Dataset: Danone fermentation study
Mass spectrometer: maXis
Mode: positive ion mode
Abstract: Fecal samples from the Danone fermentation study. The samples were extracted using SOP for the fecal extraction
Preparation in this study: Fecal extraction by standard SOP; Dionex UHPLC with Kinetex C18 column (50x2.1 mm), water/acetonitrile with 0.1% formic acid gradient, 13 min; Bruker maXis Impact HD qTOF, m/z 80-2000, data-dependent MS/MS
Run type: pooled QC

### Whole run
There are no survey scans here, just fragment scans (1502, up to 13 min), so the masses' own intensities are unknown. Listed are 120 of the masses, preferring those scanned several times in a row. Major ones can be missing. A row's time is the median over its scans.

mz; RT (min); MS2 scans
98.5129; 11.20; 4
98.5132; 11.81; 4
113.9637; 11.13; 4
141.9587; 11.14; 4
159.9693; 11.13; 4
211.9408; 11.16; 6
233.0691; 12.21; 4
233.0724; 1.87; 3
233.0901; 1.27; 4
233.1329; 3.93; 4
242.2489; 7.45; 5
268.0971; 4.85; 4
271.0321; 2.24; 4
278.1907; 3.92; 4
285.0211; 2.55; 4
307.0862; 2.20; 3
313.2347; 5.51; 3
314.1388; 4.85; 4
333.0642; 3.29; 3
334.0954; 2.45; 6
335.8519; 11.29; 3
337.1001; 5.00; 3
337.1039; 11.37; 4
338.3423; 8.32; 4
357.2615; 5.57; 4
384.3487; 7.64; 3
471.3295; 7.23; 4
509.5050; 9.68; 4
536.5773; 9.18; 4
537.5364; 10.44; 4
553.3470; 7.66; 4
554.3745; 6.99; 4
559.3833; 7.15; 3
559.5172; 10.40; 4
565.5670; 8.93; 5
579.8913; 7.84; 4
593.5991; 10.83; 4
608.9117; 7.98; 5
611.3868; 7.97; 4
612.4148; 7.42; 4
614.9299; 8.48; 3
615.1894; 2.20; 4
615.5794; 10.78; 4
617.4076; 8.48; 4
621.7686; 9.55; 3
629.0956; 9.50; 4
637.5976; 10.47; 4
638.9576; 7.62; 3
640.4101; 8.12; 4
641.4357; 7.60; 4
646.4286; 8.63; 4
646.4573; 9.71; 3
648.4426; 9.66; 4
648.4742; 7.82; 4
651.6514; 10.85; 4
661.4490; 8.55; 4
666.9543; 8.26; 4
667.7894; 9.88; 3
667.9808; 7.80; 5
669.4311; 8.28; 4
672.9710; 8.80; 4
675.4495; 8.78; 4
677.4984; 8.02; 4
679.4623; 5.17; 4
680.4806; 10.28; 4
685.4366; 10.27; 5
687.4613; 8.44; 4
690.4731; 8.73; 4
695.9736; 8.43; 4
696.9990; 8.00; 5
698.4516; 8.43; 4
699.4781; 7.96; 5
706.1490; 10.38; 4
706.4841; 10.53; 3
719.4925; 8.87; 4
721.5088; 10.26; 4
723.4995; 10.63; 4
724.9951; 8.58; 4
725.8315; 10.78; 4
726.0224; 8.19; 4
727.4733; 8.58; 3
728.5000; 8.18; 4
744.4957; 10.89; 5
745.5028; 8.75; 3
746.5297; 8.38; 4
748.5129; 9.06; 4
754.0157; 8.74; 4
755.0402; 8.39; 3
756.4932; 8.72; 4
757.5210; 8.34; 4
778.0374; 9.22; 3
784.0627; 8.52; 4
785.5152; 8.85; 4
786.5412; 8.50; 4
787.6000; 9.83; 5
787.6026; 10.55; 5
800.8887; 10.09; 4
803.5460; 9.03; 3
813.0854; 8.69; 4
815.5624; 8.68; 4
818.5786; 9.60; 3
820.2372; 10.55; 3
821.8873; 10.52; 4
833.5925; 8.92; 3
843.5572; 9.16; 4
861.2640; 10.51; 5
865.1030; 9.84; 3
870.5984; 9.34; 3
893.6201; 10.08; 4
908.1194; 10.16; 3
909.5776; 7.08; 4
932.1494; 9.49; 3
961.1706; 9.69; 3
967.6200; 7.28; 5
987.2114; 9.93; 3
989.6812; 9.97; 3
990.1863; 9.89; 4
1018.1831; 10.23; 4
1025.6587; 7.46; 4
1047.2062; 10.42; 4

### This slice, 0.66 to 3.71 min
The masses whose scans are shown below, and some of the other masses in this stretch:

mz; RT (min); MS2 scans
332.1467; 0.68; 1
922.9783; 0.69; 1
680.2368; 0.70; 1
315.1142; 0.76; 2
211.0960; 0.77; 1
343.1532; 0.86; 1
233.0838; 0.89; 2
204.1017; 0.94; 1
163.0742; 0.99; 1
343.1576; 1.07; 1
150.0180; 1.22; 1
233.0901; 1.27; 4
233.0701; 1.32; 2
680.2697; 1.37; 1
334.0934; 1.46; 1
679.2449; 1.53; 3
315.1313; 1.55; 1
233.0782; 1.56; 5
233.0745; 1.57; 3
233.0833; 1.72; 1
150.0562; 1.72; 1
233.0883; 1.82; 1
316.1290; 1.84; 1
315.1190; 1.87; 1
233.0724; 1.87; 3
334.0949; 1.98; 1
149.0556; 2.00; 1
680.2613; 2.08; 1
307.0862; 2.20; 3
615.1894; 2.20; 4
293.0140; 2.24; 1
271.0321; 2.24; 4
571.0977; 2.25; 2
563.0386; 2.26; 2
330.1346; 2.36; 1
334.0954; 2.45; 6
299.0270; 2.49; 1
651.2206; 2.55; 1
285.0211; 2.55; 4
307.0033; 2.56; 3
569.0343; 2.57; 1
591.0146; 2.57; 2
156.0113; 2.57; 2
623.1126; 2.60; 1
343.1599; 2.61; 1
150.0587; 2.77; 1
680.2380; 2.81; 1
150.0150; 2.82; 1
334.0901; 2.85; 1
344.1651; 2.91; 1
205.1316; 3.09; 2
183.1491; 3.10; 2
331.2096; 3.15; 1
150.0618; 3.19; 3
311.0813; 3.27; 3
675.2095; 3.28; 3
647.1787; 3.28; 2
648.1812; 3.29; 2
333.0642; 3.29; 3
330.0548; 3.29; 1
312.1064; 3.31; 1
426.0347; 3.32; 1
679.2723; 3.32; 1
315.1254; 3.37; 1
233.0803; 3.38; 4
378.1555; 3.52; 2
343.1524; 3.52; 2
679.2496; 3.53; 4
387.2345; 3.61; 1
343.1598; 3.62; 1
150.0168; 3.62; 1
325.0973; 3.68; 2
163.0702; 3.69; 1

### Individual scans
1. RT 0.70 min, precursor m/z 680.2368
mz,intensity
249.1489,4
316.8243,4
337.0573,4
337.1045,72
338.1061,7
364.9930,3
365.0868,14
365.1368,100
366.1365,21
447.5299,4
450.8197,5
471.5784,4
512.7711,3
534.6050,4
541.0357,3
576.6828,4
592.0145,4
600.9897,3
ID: Ranked ion formulas (unconfirmed): C26H43NNaO18+ 0.16.

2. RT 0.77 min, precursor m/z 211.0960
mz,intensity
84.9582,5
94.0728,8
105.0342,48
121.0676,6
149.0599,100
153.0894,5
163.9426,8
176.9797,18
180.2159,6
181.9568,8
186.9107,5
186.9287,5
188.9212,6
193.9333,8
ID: [M+H]+ of C11H14O4; best candidate, uncertain: 2-(2-Hydroxyethoxy)ethyl benzoate, O=C(OCCOCCO)c1ccccc1. This scan alone may not settle the call. Estimated probability 0.52.
Structure candidates for C11H14O4 [M+H]+, most likely first: 2-(2-Hydroxyethoxy)ethyl benzoate, O=C(OCCOCCO)c1ccccc1, p=52%; none of these, p=48%
Fragment ions: 105.0342 C7H5O+; 149.0599 C9H9O2+

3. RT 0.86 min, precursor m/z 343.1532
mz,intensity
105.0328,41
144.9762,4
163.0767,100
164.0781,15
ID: Tentative composition C20H23O5+. This scan alone may not settle the call.

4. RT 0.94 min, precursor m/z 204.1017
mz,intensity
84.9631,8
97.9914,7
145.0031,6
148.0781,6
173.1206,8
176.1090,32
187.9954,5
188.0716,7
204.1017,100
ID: Composition C12H14NO2+; not identified further. This scan alone may not settle the call.

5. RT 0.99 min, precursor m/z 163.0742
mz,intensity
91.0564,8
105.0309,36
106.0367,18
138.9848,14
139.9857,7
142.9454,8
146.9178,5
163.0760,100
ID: Tentative composition C10H11O2+. This scan alone may not settle the call.

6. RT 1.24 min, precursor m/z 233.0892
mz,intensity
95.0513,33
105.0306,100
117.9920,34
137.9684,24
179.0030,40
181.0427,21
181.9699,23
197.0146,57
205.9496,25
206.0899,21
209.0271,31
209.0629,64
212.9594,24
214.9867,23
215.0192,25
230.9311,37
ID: Tentative composition C10H14N2NaO3+. Another ion of the same compound would help confirm this.

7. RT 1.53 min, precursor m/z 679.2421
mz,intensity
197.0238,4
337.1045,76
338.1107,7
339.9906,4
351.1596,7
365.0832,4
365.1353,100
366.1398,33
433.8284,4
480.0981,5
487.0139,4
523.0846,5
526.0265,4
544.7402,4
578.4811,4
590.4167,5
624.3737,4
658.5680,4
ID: Tentative composition C35H35N8O5S+. This scan alone may not settle the call. Estimated probability 0.72.
Structure candidates for C35H34N8O5S [M+H]+, most likely first: [C-]#[N+]C(=Cc1cc2c(s1)-c1ccc(N(C)CCOC(=O)NCc3ccc(COc4nc(N)nc5nc[nH]c45)cc3)cc1C2(C)C)C(=O)OC, p=19%; COC(=O)C(C#N)=Cc1cc2c(s1)-c1ccc(N(C)CCOC(=O)NCc3ccc(COc4nc(N)nc5nc[nH]c45)cc3)cc1C2(C)C, p=7%; none of these, p=74%
Fragment ions: 480.0981 C27H18N3O4S+

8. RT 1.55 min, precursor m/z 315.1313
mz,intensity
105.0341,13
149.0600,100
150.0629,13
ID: Ranked ion formulas (unconfirmed): C10H24N2O7P+ 0.09.

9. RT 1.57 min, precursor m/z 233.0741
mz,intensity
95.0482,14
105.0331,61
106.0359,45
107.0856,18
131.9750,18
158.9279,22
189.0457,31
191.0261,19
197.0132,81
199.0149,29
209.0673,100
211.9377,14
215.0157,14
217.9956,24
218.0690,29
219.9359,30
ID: Losses from the precursor: C3H6 to 191.0261. Small ions: 107.0856 C8H11+.

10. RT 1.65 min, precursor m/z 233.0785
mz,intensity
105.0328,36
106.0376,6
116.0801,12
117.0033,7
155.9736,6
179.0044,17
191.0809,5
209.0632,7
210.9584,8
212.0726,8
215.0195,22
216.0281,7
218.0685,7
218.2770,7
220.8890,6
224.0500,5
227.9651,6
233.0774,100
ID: Composition C11H14NaO4+; not identified further. Another ion of the same compound would help confirm this.

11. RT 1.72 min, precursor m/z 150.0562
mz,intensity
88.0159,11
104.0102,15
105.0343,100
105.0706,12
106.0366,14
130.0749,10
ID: Losses from the precursor: CH3NO to 105.0343.

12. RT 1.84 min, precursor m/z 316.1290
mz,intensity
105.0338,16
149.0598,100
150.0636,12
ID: Ranked ion formulas (unconfirmed): C16H18N3O4+ 0.87. If right, neutral C16H17N3O4, [M+H]+. If C16H18N3O4+: fragment formulas: 149.0598 C9H9O2+, 105.0338 C7H5O+.

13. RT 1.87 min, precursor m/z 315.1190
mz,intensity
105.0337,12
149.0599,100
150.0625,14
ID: Ranked ion formulas (unconfirmed): C13H19N2O7+ 0.45.

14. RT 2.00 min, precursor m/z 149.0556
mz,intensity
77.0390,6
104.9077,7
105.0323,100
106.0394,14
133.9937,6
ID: Small ions: 106.0394 C5H4N3+.

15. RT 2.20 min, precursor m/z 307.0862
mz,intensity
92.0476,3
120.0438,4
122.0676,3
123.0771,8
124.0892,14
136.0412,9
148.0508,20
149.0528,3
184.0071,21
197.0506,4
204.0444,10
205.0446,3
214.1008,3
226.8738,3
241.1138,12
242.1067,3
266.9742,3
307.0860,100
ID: Composition C13H15N4O3S+; not identified further. This scan alone may not settle the call.

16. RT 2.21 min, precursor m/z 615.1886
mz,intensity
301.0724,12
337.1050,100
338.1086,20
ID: No annotation.

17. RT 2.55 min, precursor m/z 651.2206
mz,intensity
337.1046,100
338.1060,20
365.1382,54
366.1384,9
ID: Tentative composition C36H36NaO10+. Estimated probability 0.57.
Fragment ions: 337.1046 C18H18NaO5+; 365.1382 C22H21O5+

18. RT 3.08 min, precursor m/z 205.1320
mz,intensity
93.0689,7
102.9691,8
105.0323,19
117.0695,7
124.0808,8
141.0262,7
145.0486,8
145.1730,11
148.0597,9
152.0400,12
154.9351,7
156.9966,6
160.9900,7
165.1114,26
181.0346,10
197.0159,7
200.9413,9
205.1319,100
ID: Tentative composition C10H18N2NaO+. This scan alone may not settle the call.

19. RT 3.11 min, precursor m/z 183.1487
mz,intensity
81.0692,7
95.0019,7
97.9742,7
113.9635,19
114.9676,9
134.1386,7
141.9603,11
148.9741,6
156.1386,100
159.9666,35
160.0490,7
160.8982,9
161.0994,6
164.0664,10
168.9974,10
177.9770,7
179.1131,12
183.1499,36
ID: Likely formula C10H18N2O ([M+H]+, ion C10H19N2O+). This scan alone may not settle the call. Estimated probability 0.90.
Fragment ions: 81.0692 C6H9+; 156.1386 C9H18NO+; 183.1499 precursor

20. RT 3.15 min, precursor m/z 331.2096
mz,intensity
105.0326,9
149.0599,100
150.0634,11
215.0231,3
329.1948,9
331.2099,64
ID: Ranked ion formulas (unconfirmed): C17H31O6+ 0.18.

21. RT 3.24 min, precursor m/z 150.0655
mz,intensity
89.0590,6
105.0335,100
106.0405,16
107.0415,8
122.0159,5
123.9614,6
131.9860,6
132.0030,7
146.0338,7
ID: Tentative composition C7H8N3O+. This spectrum alone may not be enough to confirm it.

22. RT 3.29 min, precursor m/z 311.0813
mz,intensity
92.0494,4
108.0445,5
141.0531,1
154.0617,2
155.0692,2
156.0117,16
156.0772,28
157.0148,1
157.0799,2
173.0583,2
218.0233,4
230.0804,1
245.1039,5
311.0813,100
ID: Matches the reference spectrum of Sulfadimethoxine. Formula C12H14N4O4S, ion [M+H]+, structure COc1cc(NS(=O)(=O)c2ccc(N)cc2)nc(OC)n1. The isomer Sulfadoxine (COc1ncnc(NS(=O)(=O)c2ccc(N)cc2)c1OC) fits about as well.
Fragment ions: 92.0494 C6H6N+; 108.0445 C6H6NO+; 154.0617 C6H8N3O2+; 155.0692 C8H11O3+; 156.0117 C6H6NO2S+; 156.0772 C6H10N3O2+; 218.0233 C6H8N3O4S+; 245.1039 C12H13N4O2+; 311.0813 precursor

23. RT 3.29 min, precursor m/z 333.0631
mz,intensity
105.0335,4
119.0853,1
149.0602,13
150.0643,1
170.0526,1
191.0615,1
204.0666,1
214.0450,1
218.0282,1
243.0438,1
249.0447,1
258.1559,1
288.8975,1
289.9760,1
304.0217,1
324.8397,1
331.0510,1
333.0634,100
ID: Appears at about the same time as scan 22, and the two masses fit one molecule, C12H14N4O4S, as [M+H]+ there and [M+Na]+ here. Likely Sulfadimethoxine, COc1cc(NS(=O)(=O)c2ccc(N)cc2)nc(OC)n1 (C12H14N4O4S, [M+Na]+). Another ion of the same compound would help confirm this. Estimated probability 0.74.
Fragment ions: 105.0335 C7H5O+; 119.0853 C9H11+; 149.0602 C9H9O2+; 170.0526 C4H9N3NaO3+; 191.0615 C8H12N2NaS+; 243.0438 C9H11N2O4S+; 249.0447 C10H9N4O2S+; 333.0634 precursor

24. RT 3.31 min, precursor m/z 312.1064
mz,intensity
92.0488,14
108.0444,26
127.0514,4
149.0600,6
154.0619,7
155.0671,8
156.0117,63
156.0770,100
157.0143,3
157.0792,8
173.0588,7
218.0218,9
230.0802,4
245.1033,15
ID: Small ions: 108.0444 C6H6NO+, 92.0488 C6H6N+.

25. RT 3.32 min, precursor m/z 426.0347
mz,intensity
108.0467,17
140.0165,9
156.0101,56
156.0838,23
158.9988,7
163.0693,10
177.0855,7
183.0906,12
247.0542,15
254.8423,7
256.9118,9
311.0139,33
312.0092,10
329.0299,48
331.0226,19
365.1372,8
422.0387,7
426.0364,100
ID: No confident match or formula.

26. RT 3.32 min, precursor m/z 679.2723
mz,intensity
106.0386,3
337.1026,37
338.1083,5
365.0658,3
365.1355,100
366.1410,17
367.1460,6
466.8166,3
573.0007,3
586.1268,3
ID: Ranked ion formulas (unconfirmed): C35H44NaO12+ 0.17.

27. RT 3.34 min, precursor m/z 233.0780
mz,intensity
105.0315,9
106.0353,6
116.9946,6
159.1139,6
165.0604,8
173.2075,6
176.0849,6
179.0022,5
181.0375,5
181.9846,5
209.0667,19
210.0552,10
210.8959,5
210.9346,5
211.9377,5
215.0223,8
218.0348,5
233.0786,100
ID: Composition C11H14NaO4+; not identified further. Another ion of the same compound would help confirm this.

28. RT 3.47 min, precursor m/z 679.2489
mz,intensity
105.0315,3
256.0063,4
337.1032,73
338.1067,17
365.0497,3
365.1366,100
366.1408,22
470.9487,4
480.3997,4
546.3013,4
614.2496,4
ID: Tentative composition C35H35N8O5S+. This scan alone may not settle the call. Estimated probability 0.60.
Structure candidates for C35H34N8O5S [M+H]+, most likely first: [C-]#[N+]C(=Cc1cc2c(s1)-c1ccc(N(C)CCOC(=O)NCc3ccc(COc4nc(N)nc5nc[nH]c45)cc3)cc1C2(C)C)C(=O)OC, p=19%; COC(=O)C(C#N)=Cc1cc2c(s1)-c1ccc(N(C)CCOC(=O)NCc3ccc(COc4nc(N)nc5nc[nH]c45)cc3)cc1C2(C)C, p=8%; none of these, p=73%

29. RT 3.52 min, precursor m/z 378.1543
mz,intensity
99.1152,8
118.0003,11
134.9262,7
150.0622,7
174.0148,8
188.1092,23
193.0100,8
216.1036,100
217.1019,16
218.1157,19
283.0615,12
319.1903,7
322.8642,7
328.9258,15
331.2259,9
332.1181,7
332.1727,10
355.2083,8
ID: Tentative composition C19H24NO7+.

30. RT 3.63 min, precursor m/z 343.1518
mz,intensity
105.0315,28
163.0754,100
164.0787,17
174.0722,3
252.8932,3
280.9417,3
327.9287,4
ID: [M+H]+ of C20H22O5; a weak lead is Di(propylene glycol) dibenzoate, CC(COCC(C)OC(=O)c1ccccc1)OC(=O)c1ccccc1 or something close to it. This scan alone may not settle the call. Estimated probability 0.69.
Structure candidates for C20H22O5 [M+H]+, most likely first: Di(propylene glycol) dibenzoate, CC(COCC(C)OC(=O)c1ccccc1)OC(=O)c1ccccc1, p=42%; 3-(3-benzoyloxypropoxy)propyl benzoate, O=C(OCCCOCCCOC(=O)c1ccccc1)c1ccccc1, p=7%; 2-(2-benzoyloxypropoxy)propyl benzoate, CC(COC(=O)c1ccccc1)OCC(C)OC(=O)c1ccccc1, p=5%; none of these, p=46%
Fragment ions: 163.0754 C10H11O2+

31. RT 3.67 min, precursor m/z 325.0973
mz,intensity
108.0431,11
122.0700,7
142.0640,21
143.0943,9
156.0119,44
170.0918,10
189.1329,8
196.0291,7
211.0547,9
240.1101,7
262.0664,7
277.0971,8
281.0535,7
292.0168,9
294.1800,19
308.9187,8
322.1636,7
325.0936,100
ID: Small ions: 170.0918 C7H12N3O2+, 142.0640 C10H8N+.

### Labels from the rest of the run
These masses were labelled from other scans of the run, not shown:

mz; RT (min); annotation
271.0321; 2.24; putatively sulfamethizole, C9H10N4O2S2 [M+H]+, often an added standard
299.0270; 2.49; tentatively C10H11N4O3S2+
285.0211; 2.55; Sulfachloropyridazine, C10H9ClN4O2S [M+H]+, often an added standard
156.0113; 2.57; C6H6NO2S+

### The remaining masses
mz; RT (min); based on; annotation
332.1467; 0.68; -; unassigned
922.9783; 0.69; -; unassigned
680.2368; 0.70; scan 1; unassigned
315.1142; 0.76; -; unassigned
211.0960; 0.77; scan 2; tentatively 2-(2-Hydroxyethoxy)ethyl benzoate, C11H14O4 [M+H]+, usually a lab contaminant
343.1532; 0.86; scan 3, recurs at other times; tentatively C20H23O5+ (perhaps background, or a peak's tail)
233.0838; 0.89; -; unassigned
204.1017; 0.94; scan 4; probably C12H14NO2+
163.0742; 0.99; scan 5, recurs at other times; tentatively C10H11O2+ (perhaps background, or a peak's tail)
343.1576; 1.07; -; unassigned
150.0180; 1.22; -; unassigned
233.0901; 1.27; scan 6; tentatively C10H14N2NaO3+
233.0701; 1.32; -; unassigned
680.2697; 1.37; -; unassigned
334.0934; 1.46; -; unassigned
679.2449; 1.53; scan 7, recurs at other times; tentatively C35H35N8O5S+ (perhaps background, or a peak's tail)
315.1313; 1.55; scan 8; unassigned
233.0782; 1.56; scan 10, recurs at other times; probably C11H14NaO4+ (perhaps background, or a peak's tail)
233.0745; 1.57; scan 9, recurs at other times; unassigned (perhaps background, or a peak's tail)
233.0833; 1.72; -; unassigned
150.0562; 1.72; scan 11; unassigned
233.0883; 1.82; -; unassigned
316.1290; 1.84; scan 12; unassigned
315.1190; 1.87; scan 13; unassigned
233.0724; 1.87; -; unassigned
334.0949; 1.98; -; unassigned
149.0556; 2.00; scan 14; unassigned
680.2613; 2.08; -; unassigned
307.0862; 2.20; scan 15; probably C13H15N4O3S+
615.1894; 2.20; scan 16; unassigned
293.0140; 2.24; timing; probably [M+Na]+ of the molecule that gives 271.0321 (putatively sulfamethizole), often an added standard
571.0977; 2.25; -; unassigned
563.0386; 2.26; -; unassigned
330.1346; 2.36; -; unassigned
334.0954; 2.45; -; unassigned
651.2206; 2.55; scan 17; tentatively C36H36NaO10+
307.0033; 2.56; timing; probably [M+Na]+ of the molecule that gives 285.0211 (Sulfachloropyridazine), often an added standard
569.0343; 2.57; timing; probably [2M+H]+ of the molecule that gives 285.0211 (Sulfachloropyridazine), often an added standard
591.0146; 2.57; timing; probably [2M+Na]+ of the molecule that gives 285.0211 (Sulfachloropyridazine), often an added standard
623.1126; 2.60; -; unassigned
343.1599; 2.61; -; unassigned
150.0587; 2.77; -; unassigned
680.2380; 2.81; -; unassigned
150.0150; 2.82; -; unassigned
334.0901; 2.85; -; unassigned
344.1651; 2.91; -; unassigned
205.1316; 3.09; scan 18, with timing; probably [M+Na]+ of the molecule that gives 183.1491 (C10H18N2O)
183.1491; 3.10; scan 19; probably C10H18N2O [M+H]+
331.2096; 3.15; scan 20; unassigned
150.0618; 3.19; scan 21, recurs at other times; tentatively C7H8N3O+ (perhaps background, or a peak's tail)
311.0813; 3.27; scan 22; putatively Sulfadimethoxine or an isomer, C12H14N4O4S [M+H]+, often an added standard
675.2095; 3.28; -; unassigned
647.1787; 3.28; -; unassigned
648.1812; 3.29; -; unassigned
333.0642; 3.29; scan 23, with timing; probably [M+Na]+ of the molecule that gives 311.0813 (putatively Sulfadimethoxine or an isomer), often an added standard
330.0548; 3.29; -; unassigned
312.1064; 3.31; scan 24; unassigned
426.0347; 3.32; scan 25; unassigned
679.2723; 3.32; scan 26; unassigned
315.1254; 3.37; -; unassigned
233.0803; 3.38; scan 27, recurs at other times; probably C11H14NaO4+ (perhaps background, or a peak's tail)
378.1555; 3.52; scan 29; tentatively C19H24NO7+
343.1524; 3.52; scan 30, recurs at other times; tentatively Di(propylene glycol) dibenzoate or an isomer, C20H22O5 [M+H]+, usually a lab contaminant (perhaps background, or a peak's tail)
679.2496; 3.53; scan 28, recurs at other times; tentatively C35H35N8O5S+ (perhaps background, or a peak's tail)
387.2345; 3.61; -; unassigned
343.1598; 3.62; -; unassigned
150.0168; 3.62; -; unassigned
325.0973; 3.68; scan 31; unassigned
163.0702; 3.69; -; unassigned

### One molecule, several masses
- At 2.24 min, 2 masses probably come from one molecule, putatively sulfamethizole (C9H10N4O2S2), often an added standard: 271.0321 [M+H]+ and 293.0140 [M+Na]+.
- At 2.55 min, 4 masses probably come from one molecule, Sulfachloropyridazine (C10H9ClN4O2S), often an added standard: 285.0211 [M+H]+, 307.0033 [M+Na]+, 569.0343 [2M+H]+ and 591.0146 [2M+Na]+.
- At 3.10 min, 2 masses probably come from one molecule, C10H18N2O: 183.1491 [M+H]+ and 205.1316 [M+Na]+.
- At 3.27 min, 2 masses probably come from one molecule, putatively Sulfadimethoxine or an isomer (C12H14N4O4S), often an added standard: 311.0813 [M+H]+ and 333.0642 [M+Na]+.